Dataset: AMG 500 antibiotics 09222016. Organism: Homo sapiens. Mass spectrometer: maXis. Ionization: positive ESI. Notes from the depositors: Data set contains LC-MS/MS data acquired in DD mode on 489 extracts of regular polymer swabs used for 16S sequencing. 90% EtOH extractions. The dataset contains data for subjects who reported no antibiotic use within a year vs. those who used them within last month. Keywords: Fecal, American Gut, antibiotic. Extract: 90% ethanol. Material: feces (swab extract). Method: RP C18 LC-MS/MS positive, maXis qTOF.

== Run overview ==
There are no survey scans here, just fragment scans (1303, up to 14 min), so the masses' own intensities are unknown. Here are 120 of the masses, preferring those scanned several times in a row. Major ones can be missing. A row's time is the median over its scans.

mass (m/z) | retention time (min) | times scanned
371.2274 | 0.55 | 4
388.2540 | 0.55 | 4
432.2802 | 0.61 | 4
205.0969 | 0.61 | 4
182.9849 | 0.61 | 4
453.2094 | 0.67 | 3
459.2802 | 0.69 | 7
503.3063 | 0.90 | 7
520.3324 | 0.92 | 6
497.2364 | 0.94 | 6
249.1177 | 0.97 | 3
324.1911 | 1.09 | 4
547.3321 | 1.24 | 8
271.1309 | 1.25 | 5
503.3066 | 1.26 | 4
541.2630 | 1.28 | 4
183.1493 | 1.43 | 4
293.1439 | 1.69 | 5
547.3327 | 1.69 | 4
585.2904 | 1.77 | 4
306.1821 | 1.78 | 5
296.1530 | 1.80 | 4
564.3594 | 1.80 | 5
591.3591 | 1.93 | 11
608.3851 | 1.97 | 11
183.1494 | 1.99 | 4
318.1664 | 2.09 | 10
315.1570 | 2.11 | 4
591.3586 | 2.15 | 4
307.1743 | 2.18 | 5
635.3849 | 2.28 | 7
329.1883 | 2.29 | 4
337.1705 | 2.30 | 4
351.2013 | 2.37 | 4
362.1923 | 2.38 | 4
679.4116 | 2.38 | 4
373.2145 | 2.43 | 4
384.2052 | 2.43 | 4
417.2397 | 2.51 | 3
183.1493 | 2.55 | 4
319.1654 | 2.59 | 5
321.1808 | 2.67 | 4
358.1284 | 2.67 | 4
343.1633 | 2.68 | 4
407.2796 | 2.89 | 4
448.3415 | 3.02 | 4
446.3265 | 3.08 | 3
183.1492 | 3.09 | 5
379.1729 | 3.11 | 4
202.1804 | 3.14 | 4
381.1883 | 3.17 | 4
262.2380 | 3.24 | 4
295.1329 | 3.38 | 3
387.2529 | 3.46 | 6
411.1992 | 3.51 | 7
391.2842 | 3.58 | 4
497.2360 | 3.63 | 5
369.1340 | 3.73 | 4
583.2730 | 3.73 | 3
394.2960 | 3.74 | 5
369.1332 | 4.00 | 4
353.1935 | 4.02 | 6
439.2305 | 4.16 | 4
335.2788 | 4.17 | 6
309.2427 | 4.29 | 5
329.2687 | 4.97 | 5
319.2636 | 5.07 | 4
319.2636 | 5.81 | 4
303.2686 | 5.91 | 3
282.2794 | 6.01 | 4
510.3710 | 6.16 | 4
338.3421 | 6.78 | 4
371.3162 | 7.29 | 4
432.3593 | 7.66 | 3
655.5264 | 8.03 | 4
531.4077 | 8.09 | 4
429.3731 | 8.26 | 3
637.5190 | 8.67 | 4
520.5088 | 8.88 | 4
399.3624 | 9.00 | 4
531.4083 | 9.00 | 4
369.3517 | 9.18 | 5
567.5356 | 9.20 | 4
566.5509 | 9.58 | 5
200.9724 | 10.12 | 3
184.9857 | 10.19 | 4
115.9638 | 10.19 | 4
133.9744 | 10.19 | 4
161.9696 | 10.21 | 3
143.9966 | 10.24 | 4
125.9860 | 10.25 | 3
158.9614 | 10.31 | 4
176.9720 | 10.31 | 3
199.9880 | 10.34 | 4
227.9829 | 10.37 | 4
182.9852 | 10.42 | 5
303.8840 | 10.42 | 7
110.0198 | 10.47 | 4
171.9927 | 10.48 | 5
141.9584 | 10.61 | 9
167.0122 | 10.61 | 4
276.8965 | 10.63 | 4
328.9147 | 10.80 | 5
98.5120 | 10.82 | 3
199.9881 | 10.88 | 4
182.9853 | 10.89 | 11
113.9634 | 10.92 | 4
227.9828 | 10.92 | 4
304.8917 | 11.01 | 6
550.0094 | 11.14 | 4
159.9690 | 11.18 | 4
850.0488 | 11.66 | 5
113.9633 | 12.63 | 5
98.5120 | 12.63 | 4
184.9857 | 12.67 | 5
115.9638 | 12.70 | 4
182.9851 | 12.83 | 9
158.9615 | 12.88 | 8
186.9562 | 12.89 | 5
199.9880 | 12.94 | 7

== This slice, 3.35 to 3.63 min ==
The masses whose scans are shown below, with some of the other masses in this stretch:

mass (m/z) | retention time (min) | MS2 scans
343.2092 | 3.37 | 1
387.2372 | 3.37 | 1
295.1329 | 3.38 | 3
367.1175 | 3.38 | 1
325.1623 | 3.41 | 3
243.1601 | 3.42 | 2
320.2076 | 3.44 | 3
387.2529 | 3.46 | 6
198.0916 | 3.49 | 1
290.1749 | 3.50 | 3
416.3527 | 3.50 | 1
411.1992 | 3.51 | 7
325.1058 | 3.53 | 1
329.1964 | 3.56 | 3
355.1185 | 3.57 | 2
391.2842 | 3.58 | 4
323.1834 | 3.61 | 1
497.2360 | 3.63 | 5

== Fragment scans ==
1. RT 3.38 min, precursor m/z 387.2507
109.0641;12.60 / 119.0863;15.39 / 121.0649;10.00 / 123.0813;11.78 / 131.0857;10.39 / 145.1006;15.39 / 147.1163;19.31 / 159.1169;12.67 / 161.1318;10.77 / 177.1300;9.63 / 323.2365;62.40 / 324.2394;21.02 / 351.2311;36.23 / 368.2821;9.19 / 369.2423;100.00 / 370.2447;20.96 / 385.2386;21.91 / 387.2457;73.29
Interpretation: Precursor loses 2 H2O to 351.2311. Formula candidates: C24H35O4+, score 0.82. If C24H35O4+: assigned product ions: 369.2423 C24H33O3+, 351.2311 C24H31O2+, 323.2365 C23H31O+, 161.1318 C12H17+, 159.1169 C12H15+, 147.1163 C11H15+, 145.1006 C11H13+, 131.0857 C10H11+, 123.0813 C8H11O+, 121.0649 C8H9O+, 119.0863 C9H11+, 109.0641 C7H9O+.

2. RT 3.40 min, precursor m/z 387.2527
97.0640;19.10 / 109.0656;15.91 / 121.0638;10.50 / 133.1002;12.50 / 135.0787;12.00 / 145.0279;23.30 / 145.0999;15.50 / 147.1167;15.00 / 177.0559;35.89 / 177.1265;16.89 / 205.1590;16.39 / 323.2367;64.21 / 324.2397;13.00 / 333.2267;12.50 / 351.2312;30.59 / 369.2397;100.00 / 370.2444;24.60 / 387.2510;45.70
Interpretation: Ion C24H35O4+, likely [M+H]+ of C24H34O4; structure open.

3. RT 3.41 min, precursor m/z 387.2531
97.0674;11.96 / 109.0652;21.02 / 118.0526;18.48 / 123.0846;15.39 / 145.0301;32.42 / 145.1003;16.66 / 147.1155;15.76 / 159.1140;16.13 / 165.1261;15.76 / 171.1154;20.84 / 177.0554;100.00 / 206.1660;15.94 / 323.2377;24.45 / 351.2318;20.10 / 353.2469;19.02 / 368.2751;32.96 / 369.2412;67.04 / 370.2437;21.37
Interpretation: Ion formula C24H35O4+; adduct and structure open.
Fragment ions:
  109.0652: C7H9O+
  145.1003: C11H13+
  177.0554: C10H9O3+
  206.1660: C14H22O+•
  323.2377: C23H31O+ (loss of CH2O2 + H2O)
  351.2318: C24H31O2+ (loss of 2 H2O)
  369.2412: C24H33O3+ (loss of H2O)

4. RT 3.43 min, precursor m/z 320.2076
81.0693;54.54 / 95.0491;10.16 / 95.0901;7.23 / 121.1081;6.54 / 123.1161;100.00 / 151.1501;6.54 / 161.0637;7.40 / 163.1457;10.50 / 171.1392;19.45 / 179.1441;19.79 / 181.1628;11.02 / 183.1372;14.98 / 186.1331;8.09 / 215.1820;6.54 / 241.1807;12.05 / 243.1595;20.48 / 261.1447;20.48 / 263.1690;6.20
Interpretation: Best ion formula, uncertain: C15H30NO6+. This scan alone may not settle the call.
Fragment ions:
  81.0693: C6H9+
  95.0491: C6H7O+
  123.1161: C9H15+ (loss of C6H15NO6)
  183.1372: C11H19O2+ (loss of C4H11NO4)
  241.1807: C14H25O3+ (loss of CH5NO3)
  243.1595: C13H23O4+ (loss of C2H7NO2)

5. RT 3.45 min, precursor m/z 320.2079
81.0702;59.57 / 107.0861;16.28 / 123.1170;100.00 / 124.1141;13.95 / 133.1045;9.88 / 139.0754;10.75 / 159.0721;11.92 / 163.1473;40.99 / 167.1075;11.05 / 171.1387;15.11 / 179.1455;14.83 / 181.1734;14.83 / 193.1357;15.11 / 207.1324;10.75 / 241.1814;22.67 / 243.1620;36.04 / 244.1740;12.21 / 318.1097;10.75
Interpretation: Best ion formula, uncertain: C15H30NO6+. This scan alone may not settle the call.
Fragment ions:
  81.0702: C6H9+
  107.0861: C8H11+
  123.1170: C9H15+ (loss of C6H15NO6)
  139.0754: C8H11O2+
  163.1473: C12H19+
  167.1075: C10H15O2+
  171.1387: C10H19O2+ (loss of C5H11NO4)

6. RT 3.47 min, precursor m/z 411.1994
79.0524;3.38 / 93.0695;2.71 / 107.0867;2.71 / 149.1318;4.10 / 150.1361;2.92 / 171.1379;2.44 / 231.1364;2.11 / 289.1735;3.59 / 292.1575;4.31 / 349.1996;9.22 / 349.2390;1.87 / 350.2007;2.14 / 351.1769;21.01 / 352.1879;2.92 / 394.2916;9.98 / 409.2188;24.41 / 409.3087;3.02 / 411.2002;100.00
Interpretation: Best ion formula, uncertain: C19H32NaO8+.

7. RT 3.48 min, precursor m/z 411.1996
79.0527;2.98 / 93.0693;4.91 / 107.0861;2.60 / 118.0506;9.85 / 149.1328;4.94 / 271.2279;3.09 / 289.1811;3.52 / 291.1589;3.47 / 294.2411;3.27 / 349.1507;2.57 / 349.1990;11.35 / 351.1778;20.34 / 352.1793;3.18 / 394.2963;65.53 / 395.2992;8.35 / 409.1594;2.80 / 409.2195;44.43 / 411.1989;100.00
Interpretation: Ion formula C19H32NaO8+; adduct and structure open. This scan alone may not settle the call.

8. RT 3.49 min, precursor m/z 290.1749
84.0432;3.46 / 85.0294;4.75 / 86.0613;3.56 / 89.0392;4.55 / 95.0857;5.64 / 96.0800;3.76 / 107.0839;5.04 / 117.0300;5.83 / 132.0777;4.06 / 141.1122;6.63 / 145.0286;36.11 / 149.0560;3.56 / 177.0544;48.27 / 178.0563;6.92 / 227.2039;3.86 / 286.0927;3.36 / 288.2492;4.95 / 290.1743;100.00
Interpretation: Ion formula C17H24NO3+; adduct and structure open.
Fragment ions:
  89.0392: C7H5+
  95.0857: C7H11+ (loss of C10H13NO3)
  96.0800: C6H10N+ (loss of C11H14O3)
  145.0286: C9H5O2+ (loss of C8H19NO)
  177.0544: C10H9O3+ (loss of C7H15N)
  290.1743: C17H24NO3+ (precursor)

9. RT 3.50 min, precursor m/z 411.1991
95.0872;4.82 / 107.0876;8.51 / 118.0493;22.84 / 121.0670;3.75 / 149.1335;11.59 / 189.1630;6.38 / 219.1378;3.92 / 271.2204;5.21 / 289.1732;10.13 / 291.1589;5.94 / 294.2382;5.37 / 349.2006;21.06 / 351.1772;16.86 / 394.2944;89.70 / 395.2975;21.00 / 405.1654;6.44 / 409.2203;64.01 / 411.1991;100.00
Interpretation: Ion formula C19H32NaO8+; adduct and structure open. This scan alone may not settle the call. Some main peaks are unassigned, so the spectrum may be mixed.

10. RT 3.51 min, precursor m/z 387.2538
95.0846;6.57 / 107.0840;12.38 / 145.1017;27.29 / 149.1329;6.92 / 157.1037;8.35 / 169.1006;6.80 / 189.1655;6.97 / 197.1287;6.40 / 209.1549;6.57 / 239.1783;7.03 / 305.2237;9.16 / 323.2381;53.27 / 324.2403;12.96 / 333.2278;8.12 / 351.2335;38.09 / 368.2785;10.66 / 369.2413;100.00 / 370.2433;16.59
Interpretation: Ion formula C24H35O4+; adduct and structure open. Class: Steroids and steroid derivatives.
Fragment ions:
  95.0846: C7H11+
  145.1017: C11H13+
  149.1329: C11H17+
  169.1006: C13H13+
  239.1783: C18H23+ (loss of C6H12O4)
  323.2381: C23H31O+ (loss of CH2O2 + H2O)
  351.2335: C24H31O2+ (loss of 2 H2O)
  369.2413: C24H33O3+ (loss of H2O)

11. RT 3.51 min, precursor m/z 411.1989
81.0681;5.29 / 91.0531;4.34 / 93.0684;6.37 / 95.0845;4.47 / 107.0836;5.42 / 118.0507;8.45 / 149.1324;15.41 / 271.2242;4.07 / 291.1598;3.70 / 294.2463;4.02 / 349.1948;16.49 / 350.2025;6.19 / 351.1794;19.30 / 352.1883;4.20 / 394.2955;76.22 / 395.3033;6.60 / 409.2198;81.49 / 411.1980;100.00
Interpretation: Best ion formula, uncertain: C19H32NaO8+.

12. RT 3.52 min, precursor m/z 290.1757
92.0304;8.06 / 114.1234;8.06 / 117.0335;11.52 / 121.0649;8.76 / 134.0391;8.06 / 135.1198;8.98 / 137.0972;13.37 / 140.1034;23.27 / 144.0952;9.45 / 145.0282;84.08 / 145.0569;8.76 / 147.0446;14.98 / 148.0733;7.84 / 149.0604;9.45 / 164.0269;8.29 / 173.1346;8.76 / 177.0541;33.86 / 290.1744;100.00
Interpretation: Best ion formula, uncertain: C17H24NO3+.
Fragment ions:
  117.0335: C8H5O+ (loss of C9H19NO2)
  121.0649: C8H9O+ (loss of C9H15NO2)
  145.0282: C9H5O2+ (loss of C8H19NO)
  147.0446: C9H7O2+ (loss of C8H17NO)
  149.0604: C9H9O2+ (loss of C8H15NO)
  177.0541: C10H9O3+ (loss of C7H15N)
  290.1744: C17H24NO3+ (precursor)

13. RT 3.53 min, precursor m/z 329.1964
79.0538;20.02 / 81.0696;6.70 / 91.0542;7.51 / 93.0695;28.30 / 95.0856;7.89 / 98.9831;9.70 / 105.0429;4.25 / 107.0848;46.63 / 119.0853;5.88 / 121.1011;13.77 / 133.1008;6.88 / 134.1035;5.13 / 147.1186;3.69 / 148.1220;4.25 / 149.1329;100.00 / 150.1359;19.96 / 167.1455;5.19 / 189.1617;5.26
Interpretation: Ion C17H29O6+, likely [M+H]+ of C17H28O6; structure open. Class: Carboxylic acids and derivatives.
Fragment ions:
  79.0538: C6H7+
  81.0696: C6H9+
  91.0542: C7H7+
  93.0695: C7H9+
  95.0856: C7H11+
  107.0848: C8H11+
  119.0853: C9H11+
  121.1011: C9H13+
  133.1008: C10H13+ (loss of C7H16O6)
  149.1329: C11H17+ (loss of C6H12O6)

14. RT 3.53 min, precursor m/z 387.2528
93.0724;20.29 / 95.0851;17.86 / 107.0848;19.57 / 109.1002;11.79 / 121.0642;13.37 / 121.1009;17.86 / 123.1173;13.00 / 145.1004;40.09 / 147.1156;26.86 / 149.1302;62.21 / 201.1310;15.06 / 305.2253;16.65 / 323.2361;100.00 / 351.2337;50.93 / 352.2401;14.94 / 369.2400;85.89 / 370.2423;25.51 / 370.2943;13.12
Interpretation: Ion formula C24H35O4+; adduct and structure open. Class: Steroids and steroid derivatives.
Fragment ions:
  95.0851: C7H11+
  107.0848: C8H11+
  109.1002: C8H13+
  121.0642: C8H9O+
  121.1009: C9H13+
  123.1173: C9H15+
  145.1004: C11H13+
  305.2253: C23H29+
  323.2361: C23H31O+ (loss of CH2O2 + H2O)
  351.2337: C24H31O2+ (loss of 2 H2O)
  352.2401: C24H32O2+•
  369.2400: C24H33O3+ (loss of H2O)

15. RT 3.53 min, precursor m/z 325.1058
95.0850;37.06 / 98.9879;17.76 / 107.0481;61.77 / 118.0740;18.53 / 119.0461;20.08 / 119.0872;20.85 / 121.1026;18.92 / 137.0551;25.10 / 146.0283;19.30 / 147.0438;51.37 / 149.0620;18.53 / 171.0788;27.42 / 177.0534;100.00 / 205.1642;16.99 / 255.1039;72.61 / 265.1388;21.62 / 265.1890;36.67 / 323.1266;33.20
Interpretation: Best ion formula, uncertain: C19H17O5+. Some main peaks are unassigned, so the spectrum may be mixed.

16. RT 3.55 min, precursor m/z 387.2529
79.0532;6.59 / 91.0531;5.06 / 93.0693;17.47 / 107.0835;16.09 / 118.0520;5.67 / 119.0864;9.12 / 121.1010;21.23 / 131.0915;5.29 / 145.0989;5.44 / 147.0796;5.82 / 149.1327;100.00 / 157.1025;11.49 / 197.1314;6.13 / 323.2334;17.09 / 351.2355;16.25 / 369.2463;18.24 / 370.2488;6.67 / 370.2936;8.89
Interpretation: Ion C24H35O4+, likely [M+H]+ of C24H34O4; structure open.
Fragment ions:
  79.0532: C6H7+
  93.0693: C7H9+
  119.0864: C9H11+
  121.1010: C9H13+
  147.0796: C10H11O+
  149.1327: C11H17+
  197.1314: C15H17+ (loss of C9H18O4)

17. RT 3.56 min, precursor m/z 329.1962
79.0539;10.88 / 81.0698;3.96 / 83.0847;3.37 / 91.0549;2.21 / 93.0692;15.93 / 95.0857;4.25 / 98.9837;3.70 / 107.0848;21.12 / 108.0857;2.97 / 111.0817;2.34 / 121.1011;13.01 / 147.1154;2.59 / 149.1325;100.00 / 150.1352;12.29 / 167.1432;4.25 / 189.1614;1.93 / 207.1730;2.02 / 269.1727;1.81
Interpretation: Ion C17H29O6+, likely [M+H]+ of C17H28O6; structure open. Class: Carboxylic acids and derivatives.
Fragment ions:
  79.0539: C6H7+
  93.0692: C7H9+
  95.0857: C7H11+
  107.0848: C8H11+
  121.1011: C9H13+
  149.1325: C11H17+ (loss of C6H12O6)
  167.1432: C11H19O+ (loss of C6H10O5)

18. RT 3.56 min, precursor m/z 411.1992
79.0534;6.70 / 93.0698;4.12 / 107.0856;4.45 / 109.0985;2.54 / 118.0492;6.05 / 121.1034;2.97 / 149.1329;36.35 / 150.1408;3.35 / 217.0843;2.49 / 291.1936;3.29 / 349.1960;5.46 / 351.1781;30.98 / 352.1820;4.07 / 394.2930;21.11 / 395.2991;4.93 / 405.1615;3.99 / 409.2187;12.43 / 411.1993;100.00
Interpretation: Ion C19H32NaO8+, likely [M+Na]+ of C19H32O8; structure open. Class: Carboxylic acids and derivatives.
Fragment ions:
  79.0534: C6H7+
  93.0698: C7H9+
  107.0856: C8H11+
  149.1329: C11H17+
  217.0843: C11H14NaO3+ (loss of C8H18O5)
  351.1781: C17H28NaO6+ (loss of C2H4O2)
  411.1993: C19H32NaO8+ (precursor)

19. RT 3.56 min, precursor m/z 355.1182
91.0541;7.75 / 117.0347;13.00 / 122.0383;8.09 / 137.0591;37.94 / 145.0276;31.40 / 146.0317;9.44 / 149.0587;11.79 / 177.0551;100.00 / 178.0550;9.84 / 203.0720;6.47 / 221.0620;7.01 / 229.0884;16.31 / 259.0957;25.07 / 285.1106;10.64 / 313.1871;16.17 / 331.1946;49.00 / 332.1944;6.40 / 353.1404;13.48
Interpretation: Ion C20H19O6+, likely [M+H]+ of C20H18O6; structure open. Class: Cinnamic acids and derivatives.
Fragment ions:
  91.0541: C7H7+
  137.0591: C8H9O2+
  145.0276: C9H5O2+
  149.0587: C9H9O2+
  177.0551: C10H9O3+ (loss of C10H10O3)
  259.0957: C15H15O4+ (loss of C5H4O2)
  285.1106: C17H17O4+ (loss of C3H2O2)
Ranked candidates for C20H18O6 [M+H]+:
  COc1cc(C=CC(=O)CC(=O)C=Cc2ccc(O)c(O)c2)ccc1O 0.20
  COc1cc(C=CC(=O)CC(=O)C=Cc2cc(O)cc(O)c2)ccc1O 0.04
  COc1ccc(C=CC(=O)CC(=O)C=Cc2cc(O)cc(O)c2)cc1O 0.03
  COc1cc(C=CC(=O)CC(=O)C=Cc2c(O)cccc2O)ccc1O 0.03
  other 0.70

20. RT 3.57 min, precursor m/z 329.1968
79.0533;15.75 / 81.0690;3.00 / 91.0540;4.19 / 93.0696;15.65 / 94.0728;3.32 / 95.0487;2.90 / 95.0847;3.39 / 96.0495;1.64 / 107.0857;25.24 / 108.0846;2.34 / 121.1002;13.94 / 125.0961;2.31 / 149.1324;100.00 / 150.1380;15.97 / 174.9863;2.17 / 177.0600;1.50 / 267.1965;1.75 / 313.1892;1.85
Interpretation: Ion C17H29O6+, likely [M+H]+ of C17H28O6; structure open. Class: Carboxylic acids and derivatives.
Fragment ions:
  79.0533: C6H7+
  91.0540: C7H7+
  93.0696: C7H9+
  107.0857: C8H11+
  121.1002: C9H13+
  149.1324: C11H17+ (loss of C6H12O6)

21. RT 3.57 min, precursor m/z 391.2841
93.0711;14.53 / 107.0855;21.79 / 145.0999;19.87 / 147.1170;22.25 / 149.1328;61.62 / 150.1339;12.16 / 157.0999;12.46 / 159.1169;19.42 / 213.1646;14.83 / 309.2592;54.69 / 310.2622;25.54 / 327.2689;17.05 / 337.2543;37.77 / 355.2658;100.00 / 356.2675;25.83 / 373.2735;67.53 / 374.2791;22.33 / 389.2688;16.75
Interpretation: Ion C24H39O4+, likely [M+H]+ of C24H38O4; structure open. Class: Steroids and steroid derivatives.
Fragment ions:
  107.0855: C8H11+
  147.1170: C11H15+
  149.1328: C11H17+
  159.1169: C12H15+
  213.1646: C16H21+ (loss of C8H18O4)
  309.2592: C23H33+
  327.2689: C23H35O+ (loss of CH2O2 + H2O)
  337.2543: C24H33O+ (loss of 3 H2O)
  373.2735: C24H37O3+ (loss of H2O)
Ranked candidates for C24H38O4 [M+H]+:
  12-Ketolithocholic acid, CC(CCC(=O)O)C1CCC2C3CCC4CC(O)CCC4(C)C3CC(=O)C12C 0.20
  3beta-Hydroxy-11-oxo-5beta-cholan-24-oic Acid, CC(CCC(=O)O)C1CCC2C3CCC4CC(O)CCC4(C)C3C(=O)CC12C 0.06
  3a,7k-chenodeoxy-cholic-acid, CC(CCC(=O)O)C1CCC2C3C(=O)CC4CC(O)CCC4(C)C3CCC12C 0.06
  7beta-Hydroxy-12-oxo-5beta-cholan-24-oic Acid, CC(CCC(=O)O)C1CCC2C3C(O)CC4CCCCC4(C)C3CC(=O)C12C 0.03
  other 0.65

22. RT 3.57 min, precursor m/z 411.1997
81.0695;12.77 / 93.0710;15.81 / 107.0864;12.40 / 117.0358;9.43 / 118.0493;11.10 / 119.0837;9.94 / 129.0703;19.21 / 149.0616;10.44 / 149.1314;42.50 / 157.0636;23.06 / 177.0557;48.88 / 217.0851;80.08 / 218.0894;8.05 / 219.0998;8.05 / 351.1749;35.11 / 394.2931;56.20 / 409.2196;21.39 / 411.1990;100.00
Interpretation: Ion formula C19H32NaO8+; adduct and structure open. This scan alone may not settle the call.

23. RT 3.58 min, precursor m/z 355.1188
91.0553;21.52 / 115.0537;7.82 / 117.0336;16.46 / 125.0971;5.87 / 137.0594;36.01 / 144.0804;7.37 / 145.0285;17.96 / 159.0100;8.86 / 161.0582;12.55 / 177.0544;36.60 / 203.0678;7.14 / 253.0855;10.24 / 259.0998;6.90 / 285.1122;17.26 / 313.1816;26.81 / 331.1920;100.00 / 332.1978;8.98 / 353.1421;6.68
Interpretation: Best ion formula, uncertain: C20H19O6+. This scan alone may not settle the call.

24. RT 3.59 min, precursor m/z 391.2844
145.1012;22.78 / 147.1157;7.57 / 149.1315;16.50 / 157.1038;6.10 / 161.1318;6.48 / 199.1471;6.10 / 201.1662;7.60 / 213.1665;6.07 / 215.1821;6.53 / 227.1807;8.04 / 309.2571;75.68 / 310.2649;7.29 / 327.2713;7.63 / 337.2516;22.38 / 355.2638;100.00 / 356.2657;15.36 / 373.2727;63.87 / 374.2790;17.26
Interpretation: C24H38O4, [M+H]+: 12-Ketolithocholic acid or an isomer (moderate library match). C12CCC(C(C)CCC(=O)O)C1(C)C(=O)CC1C2CCC2CC(O)CCC21C.
Fragment ions:
  145.1012: C11H13+
  149.1315: C11H17+
  161.1318: C12H17+
  199.1471: C15H19+ (loss of C9H20O4)
  227.1807: C17H23+ (loss of C7H16O4)
  309.2571: C23H33+
  337.2516: C24H33O+ (loss of 3 H2O)
  355.2638: C24H35O2+ (loss of 2 H2O)
  373.2727: C24H37O3+ (loss of H2O)

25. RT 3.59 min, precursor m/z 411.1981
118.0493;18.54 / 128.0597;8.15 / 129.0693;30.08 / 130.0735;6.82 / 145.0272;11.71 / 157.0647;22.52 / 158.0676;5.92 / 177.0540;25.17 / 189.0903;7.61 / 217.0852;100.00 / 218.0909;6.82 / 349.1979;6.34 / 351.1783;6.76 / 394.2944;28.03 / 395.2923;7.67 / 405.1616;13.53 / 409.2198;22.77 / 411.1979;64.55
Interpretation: Ion C19H32NaO8+, likely [M+Na]+ of C19H32O8; structure open. Class: Carboxylic acids and derivatives. This scan alone may not settle the call.
Fragment ions:
  129.0693: C10H9+
  157.0647: C11H9O+
  177.0540: C10H9O3+
  189.0903: C12H13O2+
  217.0852: C13H13O3+
  349.1979: C18H30NaO5+ (loss of CH2O3)
  351.1783: C17H28NaO6+ (loss of C2H4O2)
  411.1979: C19H32NaO8+ (precursor)

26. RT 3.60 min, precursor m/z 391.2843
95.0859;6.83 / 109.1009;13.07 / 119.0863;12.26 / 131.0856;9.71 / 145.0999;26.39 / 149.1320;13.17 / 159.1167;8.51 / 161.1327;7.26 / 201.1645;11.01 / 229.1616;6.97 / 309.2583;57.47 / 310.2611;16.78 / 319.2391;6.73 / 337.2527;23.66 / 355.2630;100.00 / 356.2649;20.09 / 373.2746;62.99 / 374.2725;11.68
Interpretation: C24H38O4, [M+H]+: 12-Ketolithocholic acid or an isomer (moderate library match). CC(CCC(=O)O)C1CCC2C3CCC4CC(O)CCC4(C)C3CC(=O)C12C.
Fragment ions:
  95.0859: C7H11+
  109.1009: C8H13+
  119.0863: C9H11+
  131.0856: C10H11+
  149.1320: C11H17+
  159.1167: C12H15+
  161.1327: C12H17+
  201.1645: C15H21+ (loss of C9H18O4)
  309.2583: C23H33+
  337.2527: C24H33O+ (loss of 3 H2O)
  355.2630: C24H35O2+ (loss of 2 H2O)
  373.2746: C24H37O3+ (loss of H2O)

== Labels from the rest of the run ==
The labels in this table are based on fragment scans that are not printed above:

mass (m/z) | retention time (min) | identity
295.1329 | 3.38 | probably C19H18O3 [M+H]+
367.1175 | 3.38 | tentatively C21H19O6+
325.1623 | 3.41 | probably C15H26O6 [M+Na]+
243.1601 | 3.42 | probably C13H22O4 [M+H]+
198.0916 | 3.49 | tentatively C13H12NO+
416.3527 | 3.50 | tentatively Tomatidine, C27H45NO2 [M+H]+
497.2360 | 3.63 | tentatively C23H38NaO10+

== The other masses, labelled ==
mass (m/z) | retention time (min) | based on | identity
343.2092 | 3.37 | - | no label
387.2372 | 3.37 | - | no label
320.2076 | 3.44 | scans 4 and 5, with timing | probably [M+NH4]+ of the molecule that gives 325.1623 (C15H26O6)
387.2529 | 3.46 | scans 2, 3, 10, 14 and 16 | probably C24H34O4 [M+H]+
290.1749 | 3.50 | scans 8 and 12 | C17H24NO3+
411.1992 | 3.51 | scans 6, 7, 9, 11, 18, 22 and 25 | probably C19H32O8 [M+Na]+
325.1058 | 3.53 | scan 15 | tentatively C19H17O5+ (the spectrum may be mixed)
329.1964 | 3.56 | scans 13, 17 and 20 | probably C17H28O6 [M+H]+
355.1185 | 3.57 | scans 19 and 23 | probably C20H18O6 [M+H]+
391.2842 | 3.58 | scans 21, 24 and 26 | tentatively 12-Ketolithocholic acid or an isomer, C24H38O4 [M+H]+
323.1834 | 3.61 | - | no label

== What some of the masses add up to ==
- At 3.41 min, 2 masses probably come from one molecule, C15H26O6: 325.1623 [M+Na]+ and 320.2076 [M+NH4]+.